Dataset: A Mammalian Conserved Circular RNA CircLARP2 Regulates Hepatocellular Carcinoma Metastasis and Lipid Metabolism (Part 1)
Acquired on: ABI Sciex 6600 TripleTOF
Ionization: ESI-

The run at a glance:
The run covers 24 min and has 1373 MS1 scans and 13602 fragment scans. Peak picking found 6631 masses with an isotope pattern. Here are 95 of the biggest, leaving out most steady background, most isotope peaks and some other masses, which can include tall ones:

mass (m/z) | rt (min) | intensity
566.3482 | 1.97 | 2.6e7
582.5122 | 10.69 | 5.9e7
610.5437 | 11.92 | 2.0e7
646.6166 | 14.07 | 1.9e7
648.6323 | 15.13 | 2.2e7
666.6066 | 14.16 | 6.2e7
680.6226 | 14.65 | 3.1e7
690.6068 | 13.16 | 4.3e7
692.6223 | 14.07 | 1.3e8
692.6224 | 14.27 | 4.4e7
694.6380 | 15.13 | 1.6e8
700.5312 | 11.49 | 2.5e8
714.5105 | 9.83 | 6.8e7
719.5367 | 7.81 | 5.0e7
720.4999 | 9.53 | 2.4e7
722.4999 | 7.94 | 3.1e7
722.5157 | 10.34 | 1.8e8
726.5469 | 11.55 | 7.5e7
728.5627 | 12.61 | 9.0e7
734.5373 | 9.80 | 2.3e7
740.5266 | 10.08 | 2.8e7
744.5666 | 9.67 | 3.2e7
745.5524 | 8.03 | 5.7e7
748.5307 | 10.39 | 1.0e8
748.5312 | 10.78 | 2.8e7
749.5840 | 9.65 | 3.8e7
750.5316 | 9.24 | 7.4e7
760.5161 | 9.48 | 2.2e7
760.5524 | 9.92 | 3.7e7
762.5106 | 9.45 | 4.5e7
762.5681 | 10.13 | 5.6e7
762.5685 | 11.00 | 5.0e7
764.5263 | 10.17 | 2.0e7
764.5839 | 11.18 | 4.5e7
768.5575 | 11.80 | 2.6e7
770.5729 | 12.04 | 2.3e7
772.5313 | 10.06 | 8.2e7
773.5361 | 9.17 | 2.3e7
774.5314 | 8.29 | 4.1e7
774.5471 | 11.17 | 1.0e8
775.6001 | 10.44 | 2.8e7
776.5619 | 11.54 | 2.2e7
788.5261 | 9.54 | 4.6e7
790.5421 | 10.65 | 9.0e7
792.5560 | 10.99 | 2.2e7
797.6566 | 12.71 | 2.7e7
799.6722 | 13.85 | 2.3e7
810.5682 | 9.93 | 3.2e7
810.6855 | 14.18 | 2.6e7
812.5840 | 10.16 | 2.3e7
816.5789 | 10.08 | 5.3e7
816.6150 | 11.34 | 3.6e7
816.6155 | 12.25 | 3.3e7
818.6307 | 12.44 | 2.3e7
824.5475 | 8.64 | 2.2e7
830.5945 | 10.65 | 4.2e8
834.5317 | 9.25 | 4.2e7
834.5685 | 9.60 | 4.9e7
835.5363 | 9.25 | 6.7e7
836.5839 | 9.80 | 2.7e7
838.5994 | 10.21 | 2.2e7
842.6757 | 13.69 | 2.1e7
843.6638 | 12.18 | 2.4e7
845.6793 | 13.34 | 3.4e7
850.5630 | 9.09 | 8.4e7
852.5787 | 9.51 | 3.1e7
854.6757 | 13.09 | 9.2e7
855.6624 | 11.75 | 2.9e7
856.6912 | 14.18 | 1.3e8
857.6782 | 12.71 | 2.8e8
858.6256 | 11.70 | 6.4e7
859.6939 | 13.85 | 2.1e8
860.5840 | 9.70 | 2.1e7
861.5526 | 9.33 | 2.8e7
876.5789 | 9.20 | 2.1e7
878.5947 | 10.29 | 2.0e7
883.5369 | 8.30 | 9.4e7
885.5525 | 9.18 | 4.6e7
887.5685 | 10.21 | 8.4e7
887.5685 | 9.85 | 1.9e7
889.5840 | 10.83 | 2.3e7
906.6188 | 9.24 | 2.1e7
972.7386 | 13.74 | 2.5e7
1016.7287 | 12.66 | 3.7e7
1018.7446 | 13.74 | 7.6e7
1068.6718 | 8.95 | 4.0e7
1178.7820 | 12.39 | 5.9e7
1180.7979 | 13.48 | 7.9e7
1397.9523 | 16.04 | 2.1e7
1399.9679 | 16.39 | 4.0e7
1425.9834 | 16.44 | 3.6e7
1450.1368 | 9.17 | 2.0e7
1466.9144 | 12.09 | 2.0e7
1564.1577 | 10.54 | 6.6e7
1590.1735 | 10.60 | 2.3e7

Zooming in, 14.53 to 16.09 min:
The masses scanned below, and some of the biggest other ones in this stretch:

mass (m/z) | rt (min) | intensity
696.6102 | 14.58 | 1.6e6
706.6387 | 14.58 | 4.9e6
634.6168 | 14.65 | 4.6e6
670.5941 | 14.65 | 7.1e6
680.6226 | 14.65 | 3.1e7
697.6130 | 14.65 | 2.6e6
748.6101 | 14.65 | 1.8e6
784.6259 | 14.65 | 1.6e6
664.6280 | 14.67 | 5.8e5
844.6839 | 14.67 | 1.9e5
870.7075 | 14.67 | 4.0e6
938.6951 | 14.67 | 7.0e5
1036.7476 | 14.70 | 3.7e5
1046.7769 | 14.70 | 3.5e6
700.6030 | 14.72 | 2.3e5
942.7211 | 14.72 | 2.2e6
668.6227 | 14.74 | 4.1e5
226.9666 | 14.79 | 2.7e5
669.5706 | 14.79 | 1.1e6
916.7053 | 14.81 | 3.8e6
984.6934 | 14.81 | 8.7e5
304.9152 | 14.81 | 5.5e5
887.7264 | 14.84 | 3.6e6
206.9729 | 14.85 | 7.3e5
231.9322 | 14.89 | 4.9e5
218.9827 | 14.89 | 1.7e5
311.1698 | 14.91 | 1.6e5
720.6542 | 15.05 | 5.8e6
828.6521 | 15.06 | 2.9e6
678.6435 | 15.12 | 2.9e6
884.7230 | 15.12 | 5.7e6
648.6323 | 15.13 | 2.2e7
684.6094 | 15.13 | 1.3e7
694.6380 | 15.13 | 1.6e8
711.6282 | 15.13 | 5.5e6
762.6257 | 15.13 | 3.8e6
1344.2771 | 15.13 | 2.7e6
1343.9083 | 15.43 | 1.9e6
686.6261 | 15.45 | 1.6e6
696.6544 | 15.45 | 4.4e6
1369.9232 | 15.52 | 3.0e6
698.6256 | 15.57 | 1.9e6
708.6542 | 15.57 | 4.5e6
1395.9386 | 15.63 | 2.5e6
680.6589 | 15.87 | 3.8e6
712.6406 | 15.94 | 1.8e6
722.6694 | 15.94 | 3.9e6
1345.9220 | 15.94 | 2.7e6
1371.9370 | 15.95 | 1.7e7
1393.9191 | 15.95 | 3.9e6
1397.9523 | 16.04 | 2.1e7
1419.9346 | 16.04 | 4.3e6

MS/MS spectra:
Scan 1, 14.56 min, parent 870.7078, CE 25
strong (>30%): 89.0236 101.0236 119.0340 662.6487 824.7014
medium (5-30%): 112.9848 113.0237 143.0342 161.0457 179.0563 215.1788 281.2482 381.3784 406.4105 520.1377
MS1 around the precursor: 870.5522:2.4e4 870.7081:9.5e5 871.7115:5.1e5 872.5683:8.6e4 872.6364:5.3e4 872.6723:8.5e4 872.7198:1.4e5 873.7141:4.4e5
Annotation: Ion formula C50H96NO10-; adduct and structure open. Likely class: Sphingolipids.
Fragment ions:
  824.7014: C49H94NO8- loss of CH2O2
  662.6487: C43H84NO3-
  179.0563: C6H11O6-
  161.0457: C6H9O5-

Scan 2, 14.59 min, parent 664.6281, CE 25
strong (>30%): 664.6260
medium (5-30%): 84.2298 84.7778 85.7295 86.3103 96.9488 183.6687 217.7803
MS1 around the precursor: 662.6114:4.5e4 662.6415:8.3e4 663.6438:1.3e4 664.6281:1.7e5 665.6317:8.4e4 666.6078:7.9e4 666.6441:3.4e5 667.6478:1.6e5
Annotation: Tentative composition C42H82NO4-. A better scan would help confirm this. Some main peaks are unassigned, so the spectrum may be mixed.

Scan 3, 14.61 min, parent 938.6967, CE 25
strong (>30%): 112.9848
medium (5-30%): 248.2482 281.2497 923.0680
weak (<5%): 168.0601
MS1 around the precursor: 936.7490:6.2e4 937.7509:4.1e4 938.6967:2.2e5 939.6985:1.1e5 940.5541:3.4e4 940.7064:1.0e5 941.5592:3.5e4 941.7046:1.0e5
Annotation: Tentative composition C51H95F3NO10-. This ion alone may not settle the call.

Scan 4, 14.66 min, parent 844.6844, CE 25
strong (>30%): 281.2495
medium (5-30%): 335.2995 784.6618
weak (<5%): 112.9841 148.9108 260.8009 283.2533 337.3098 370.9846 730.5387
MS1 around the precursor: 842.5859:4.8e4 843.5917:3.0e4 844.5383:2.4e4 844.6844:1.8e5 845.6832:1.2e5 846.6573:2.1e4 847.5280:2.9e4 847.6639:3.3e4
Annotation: Tentative composition C48H95NO8P-. A better scan would help confirm this.
Fragment ions:
  784.6618: C46H91NO6P- loss of C2H4O2
  281.2495: C18H33O2-

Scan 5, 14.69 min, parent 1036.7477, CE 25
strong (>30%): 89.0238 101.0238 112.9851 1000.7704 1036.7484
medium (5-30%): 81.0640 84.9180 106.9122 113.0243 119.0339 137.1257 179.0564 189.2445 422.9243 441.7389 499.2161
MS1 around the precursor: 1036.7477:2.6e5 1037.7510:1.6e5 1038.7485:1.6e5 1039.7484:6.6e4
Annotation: Likely the lipid Hex2Cer 44:1;O2 (C56H107NO13, [M+Cl]-).
Fragment ions:
  1036.7484: C56H107ClNO13- (precursor)
  1000.7704: C56H106NO13- loss of HCl
  179.0564: C6H11O6-
  113.0243: C5H5O3-
  101.0238: C4H5O3-
  89.0238: C3H5O3-

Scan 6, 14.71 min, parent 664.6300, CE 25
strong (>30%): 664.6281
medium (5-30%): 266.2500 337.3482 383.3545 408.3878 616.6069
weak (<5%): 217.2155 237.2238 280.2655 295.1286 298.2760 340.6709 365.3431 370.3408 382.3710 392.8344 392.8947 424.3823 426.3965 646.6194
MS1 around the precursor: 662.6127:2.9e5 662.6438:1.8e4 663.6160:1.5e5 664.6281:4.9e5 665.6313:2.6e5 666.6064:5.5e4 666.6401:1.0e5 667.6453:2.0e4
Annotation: Ion formula C42H82NO4-; adduct and structure open.
Fragment ions:
  664.6281: C42H82NO4- (precursor)
  616.6069: C41H78NO2- loss of CH4O2
  426.3965: C26H52NO3-
  383.3545: C24H47O3-
  382.3710: C24H48NO2-
  365.3431: C24H45O2-
  337.3482: C23H45O-
  298.2760: C18H36NO2-
  280.2655: C18H34NO-
  266.2500: C17H32NO-
  237.2238: C16H29O-

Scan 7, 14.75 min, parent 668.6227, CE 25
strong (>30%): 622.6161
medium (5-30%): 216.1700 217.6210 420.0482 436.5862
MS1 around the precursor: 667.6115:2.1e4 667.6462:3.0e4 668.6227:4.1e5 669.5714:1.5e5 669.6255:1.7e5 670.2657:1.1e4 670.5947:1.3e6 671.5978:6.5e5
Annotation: Ion formula C41H82NO5-; adduct and structure open. Likely class: Sphingolipids.
Fragment ions:
  622.6161: C40H80NO3- loss of CH2O2

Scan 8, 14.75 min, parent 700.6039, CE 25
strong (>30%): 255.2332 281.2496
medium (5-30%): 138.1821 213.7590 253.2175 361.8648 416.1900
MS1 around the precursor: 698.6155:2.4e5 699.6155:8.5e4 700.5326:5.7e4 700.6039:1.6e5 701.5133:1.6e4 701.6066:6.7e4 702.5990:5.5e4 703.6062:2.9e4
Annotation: Likely the lipid Cer 42:1;O3 (C42H83NO4, [M+Cl]-). This ion alone may not settle the call.
Fragment ions:
  281.2496: C18H33O2-
  255.2332: C16H31O2-
  253.2175: C16H29O2-

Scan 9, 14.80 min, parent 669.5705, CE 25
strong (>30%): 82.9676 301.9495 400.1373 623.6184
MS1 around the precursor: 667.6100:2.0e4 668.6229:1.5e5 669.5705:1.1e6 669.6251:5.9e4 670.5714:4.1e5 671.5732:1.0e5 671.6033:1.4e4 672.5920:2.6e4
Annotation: Likely inorganic or metal-containing ion.

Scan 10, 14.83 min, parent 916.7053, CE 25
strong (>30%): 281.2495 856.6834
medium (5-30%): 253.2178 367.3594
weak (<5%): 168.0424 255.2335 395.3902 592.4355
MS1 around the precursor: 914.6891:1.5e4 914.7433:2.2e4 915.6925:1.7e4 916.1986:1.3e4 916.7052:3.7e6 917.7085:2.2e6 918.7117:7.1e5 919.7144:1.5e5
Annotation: PC 18:1_24:0, C50H98NO8P, [M+HCOO]-; phosphatidylcholine by its class-specific fragments.
Fragment ions:
  856.6834: C49H95NO8P- loss of C2H4O2
  592.4355: C31H63NO7P-
  367.3594: C24H47O2-
  281.2495: C18H33O2-
  253.2178: C16H29O2-

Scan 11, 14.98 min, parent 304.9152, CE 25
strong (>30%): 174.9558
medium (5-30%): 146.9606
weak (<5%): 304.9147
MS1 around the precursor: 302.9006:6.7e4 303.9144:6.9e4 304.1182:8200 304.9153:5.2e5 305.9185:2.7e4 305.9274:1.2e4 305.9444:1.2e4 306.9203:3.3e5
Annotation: Tentative formulas, best first: C5H4Cl2N2O7P-, score 0.10.

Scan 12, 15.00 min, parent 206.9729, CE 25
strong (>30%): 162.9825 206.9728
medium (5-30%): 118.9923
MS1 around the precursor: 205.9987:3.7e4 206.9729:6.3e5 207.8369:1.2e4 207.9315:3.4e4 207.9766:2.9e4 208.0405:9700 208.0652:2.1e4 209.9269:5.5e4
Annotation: Likely inorganic or metal-containing ion.

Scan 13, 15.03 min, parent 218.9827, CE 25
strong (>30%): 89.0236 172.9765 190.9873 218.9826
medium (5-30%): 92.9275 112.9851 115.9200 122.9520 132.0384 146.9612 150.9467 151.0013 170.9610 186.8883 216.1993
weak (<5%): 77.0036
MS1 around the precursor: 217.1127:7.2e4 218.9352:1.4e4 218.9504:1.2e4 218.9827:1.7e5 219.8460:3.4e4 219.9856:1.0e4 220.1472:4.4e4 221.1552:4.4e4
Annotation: Likely inorganic or metal-containing ion.

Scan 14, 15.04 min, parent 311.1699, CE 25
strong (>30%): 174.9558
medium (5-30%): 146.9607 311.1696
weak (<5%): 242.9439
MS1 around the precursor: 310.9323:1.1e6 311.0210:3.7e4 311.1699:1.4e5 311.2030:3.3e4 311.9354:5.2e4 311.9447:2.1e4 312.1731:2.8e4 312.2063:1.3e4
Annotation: Tentative composition C17H27O3S-. This spectrum alone may not be enough to confirm it. Some main peaks are unassigned, so the spectrum may be mixed. The spectrum may be mixed.

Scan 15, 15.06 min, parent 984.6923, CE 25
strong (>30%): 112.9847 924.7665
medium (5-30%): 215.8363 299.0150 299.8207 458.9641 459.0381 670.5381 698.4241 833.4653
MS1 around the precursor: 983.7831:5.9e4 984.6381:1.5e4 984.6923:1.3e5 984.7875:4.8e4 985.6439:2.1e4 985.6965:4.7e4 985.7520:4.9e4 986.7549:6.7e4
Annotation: This mass peaks at the same time as that of scan 10, and the two masses fit one molecule, C50H98NO8P, as [M+HCOO]- there and [M+HCOO+HCOONa]- here. The ion is then C52H100NNaO12P-.

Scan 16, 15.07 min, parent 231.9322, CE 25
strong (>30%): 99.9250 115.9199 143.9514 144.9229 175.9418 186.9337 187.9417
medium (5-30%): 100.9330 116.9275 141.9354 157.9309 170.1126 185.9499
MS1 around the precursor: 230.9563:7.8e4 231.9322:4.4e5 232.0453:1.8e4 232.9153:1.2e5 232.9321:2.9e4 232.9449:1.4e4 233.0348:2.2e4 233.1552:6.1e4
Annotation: Likely inorganic or metal-containing ion.

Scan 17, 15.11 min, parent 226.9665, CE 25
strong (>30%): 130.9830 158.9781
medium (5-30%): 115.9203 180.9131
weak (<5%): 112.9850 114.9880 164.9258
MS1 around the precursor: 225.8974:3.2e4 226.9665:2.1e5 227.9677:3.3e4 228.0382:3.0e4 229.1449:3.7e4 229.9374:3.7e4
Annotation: Likely inorganic or metal-containing ion.

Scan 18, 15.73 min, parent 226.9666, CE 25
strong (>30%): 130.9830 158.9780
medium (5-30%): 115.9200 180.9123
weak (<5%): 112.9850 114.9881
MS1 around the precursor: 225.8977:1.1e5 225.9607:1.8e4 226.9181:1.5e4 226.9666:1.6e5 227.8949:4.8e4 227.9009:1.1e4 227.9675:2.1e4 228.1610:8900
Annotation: Likely inorganic or metal-containing ion.

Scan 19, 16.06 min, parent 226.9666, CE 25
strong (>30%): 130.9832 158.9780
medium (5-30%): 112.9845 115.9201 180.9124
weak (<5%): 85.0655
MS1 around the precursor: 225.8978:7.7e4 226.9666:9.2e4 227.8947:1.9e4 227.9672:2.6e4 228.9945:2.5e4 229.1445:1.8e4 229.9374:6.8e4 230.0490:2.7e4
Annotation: Likely inorganic or metal-containing ion.

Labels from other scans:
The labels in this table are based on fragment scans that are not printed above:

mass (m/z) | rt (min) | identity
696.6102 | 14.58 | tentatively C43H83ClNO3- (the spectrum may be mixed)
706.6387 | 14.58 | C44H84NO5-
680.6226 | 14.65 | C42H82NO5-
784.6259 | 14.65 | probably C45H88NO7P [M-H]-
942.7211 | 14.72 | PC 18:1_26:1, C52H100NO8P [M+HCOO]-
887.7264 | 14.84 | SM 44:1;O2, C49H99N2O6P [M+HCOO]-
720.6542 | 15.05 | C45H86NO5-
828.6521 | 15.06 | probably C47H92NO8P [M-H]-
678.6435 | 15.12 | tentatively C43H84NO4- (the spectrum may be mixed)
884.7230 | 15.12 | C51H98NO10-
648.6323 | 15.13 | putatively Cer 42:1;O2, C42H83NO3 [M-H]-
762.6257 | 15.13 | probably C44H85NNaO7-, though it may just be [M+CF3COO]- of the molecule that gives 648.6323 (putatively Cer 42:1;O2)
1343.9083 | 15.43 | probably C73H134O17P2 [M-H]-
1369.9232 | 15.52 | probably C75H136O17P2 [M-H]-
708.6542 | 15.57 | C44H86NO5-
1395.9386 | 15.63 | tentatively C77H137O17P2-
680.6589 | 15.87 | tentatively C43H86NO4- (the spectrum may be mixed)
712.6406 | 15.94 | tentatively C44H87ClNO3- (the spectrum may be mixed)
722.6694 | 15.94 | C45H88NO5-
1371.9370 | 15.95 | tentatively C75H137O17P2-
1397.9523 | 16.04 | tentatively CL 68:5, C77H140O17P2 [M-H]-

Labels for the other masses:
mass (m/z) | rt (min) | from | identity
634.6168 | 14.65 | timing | probably [M-H]- of the molecule that gives 680.6226 (C41H81NO3)
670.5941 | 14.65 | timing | probably [M+Cl]- of the molecule that gives 680.6226 (C41H81NO3)
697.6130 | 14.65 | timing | probably [M+NO3]- of the molecule that gives 680.6226 (C41H81NO3)
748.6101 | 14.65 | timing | probably [M+HCOO+HCOONa]- of the molecule that gives 680.6226 (C41H81NO3)
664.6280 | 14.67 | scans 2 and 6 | tentatively C42H82NO4- (the spectrum may be mixed)
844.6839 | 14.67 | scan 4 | tentatively C48H95NO8P-
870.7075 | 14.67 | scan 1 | C50H96NO10-
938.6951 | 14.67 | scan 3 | tentatively C51H95F3NO10-
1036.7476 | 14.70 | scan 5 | likely Hex2Cer 44:1;O2, C56H107NO13 [M+Cl]-
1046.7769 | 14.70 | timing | probably [M+HCOO]- of the molecule that gives 1036.7476 (likely Hex2Cer 44:1;O2)
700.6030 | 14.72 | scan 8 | likely Cer 42:1;O3, C42H83NO4 [M+Cl]-
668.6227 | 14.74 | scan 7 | C41H82NO5-
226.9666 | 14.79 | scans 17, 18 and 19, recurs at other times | probably an inorganic or metal-containing ion (perhaps background, or a peak's tail)
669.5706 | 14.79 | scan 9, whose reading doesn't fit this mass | unassigned
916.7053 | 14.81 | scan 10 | PC 18:1_24:0, C50H98NO8P [M+HCOO]-
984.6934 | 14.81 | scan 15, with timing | probably [M+HCOO+HCOONa]- of the molecule that gives 916.7053 (PC 18:1_24:0)
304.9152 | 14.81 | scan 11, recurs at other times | unassigned (perhaps background, or a peak's tail)
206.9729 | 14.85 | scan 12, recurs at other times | probably an inorganic or metal-containing ion (perhaps background, or a peak's tail)
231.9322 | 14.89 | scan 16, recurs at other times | probably an inorganic or metal-containing ion (perhaps background, or a peak's tail)
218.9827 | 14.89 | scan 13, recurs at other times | probably an inorganic or metal-containing ion (perhaps background, or a peak's tail)
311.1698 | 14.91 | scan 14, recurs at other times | tentatively C17H27O3S- (the spectrum may be mixed) (perhaps background, or a peak's tail)
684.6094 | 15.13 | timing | probably [M+Cl]- of the molecule that gives 648.6323 (putatively Cer 42:1;O2)
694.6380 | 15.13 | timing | probably [M+HCOO]- of the molecule that gives 648.6323 (putatively Cer 42:1;O2)
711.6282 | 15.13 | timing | probably [M+NO3]- of the molecule that gives 648.6323 (putatively Cer 42:1;O2)
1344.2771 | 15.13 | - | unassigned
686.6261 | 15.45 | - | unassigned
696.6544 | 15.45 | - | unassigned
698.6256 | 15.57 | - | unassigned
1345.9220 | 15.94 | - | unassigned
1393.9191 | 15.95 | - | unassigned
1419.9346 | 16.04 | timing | probably [M+Na-2H]- of the molecule that gives 1397.9523 (tentatively CL 68:5)

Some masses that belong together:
- At 14.65 min, 5 masses probably come from one molecule, C41H81NO3: 680.6226 [M+HCOO]-, 634.6168 [M-H]-, 670.5941 [M+Cl]-, 697.6130 [M+NO3]- and 748.6101 [M+HCOO+HCOONa]-.
- At 14.70 min, 2 masses probably come from one molecule, likely Hex2Cer 44:1;O2 (C56H107NO13): 1036.7476 [M+Cl]- and 1046.7769 [M+HCOO]-.
- At 14.81 min, 2 masses probably come from one molecule, PC 18:1_24:0 (C50H98NO8P): 916.7053 [M+HCOO]- and 984.6934 [M+HCOO+HCOONa]-.
- At 15.13 min, 4 masses probably come from one molecule, putatively Cer 42:1;O2 (C42H83NO3): 648.6323 [M-H]-, 694.6380 [M+HCOO]-, 684.6094 [M+Cl]- and 711.6282 [M+NO3]-.
- At 16.04 min, 2 masses probably come from one molecule, tentatively CL 68:5 (C77H140O17P2): 1397.9523 [M-H]- and 1419.9346 [M+Na-2H]-.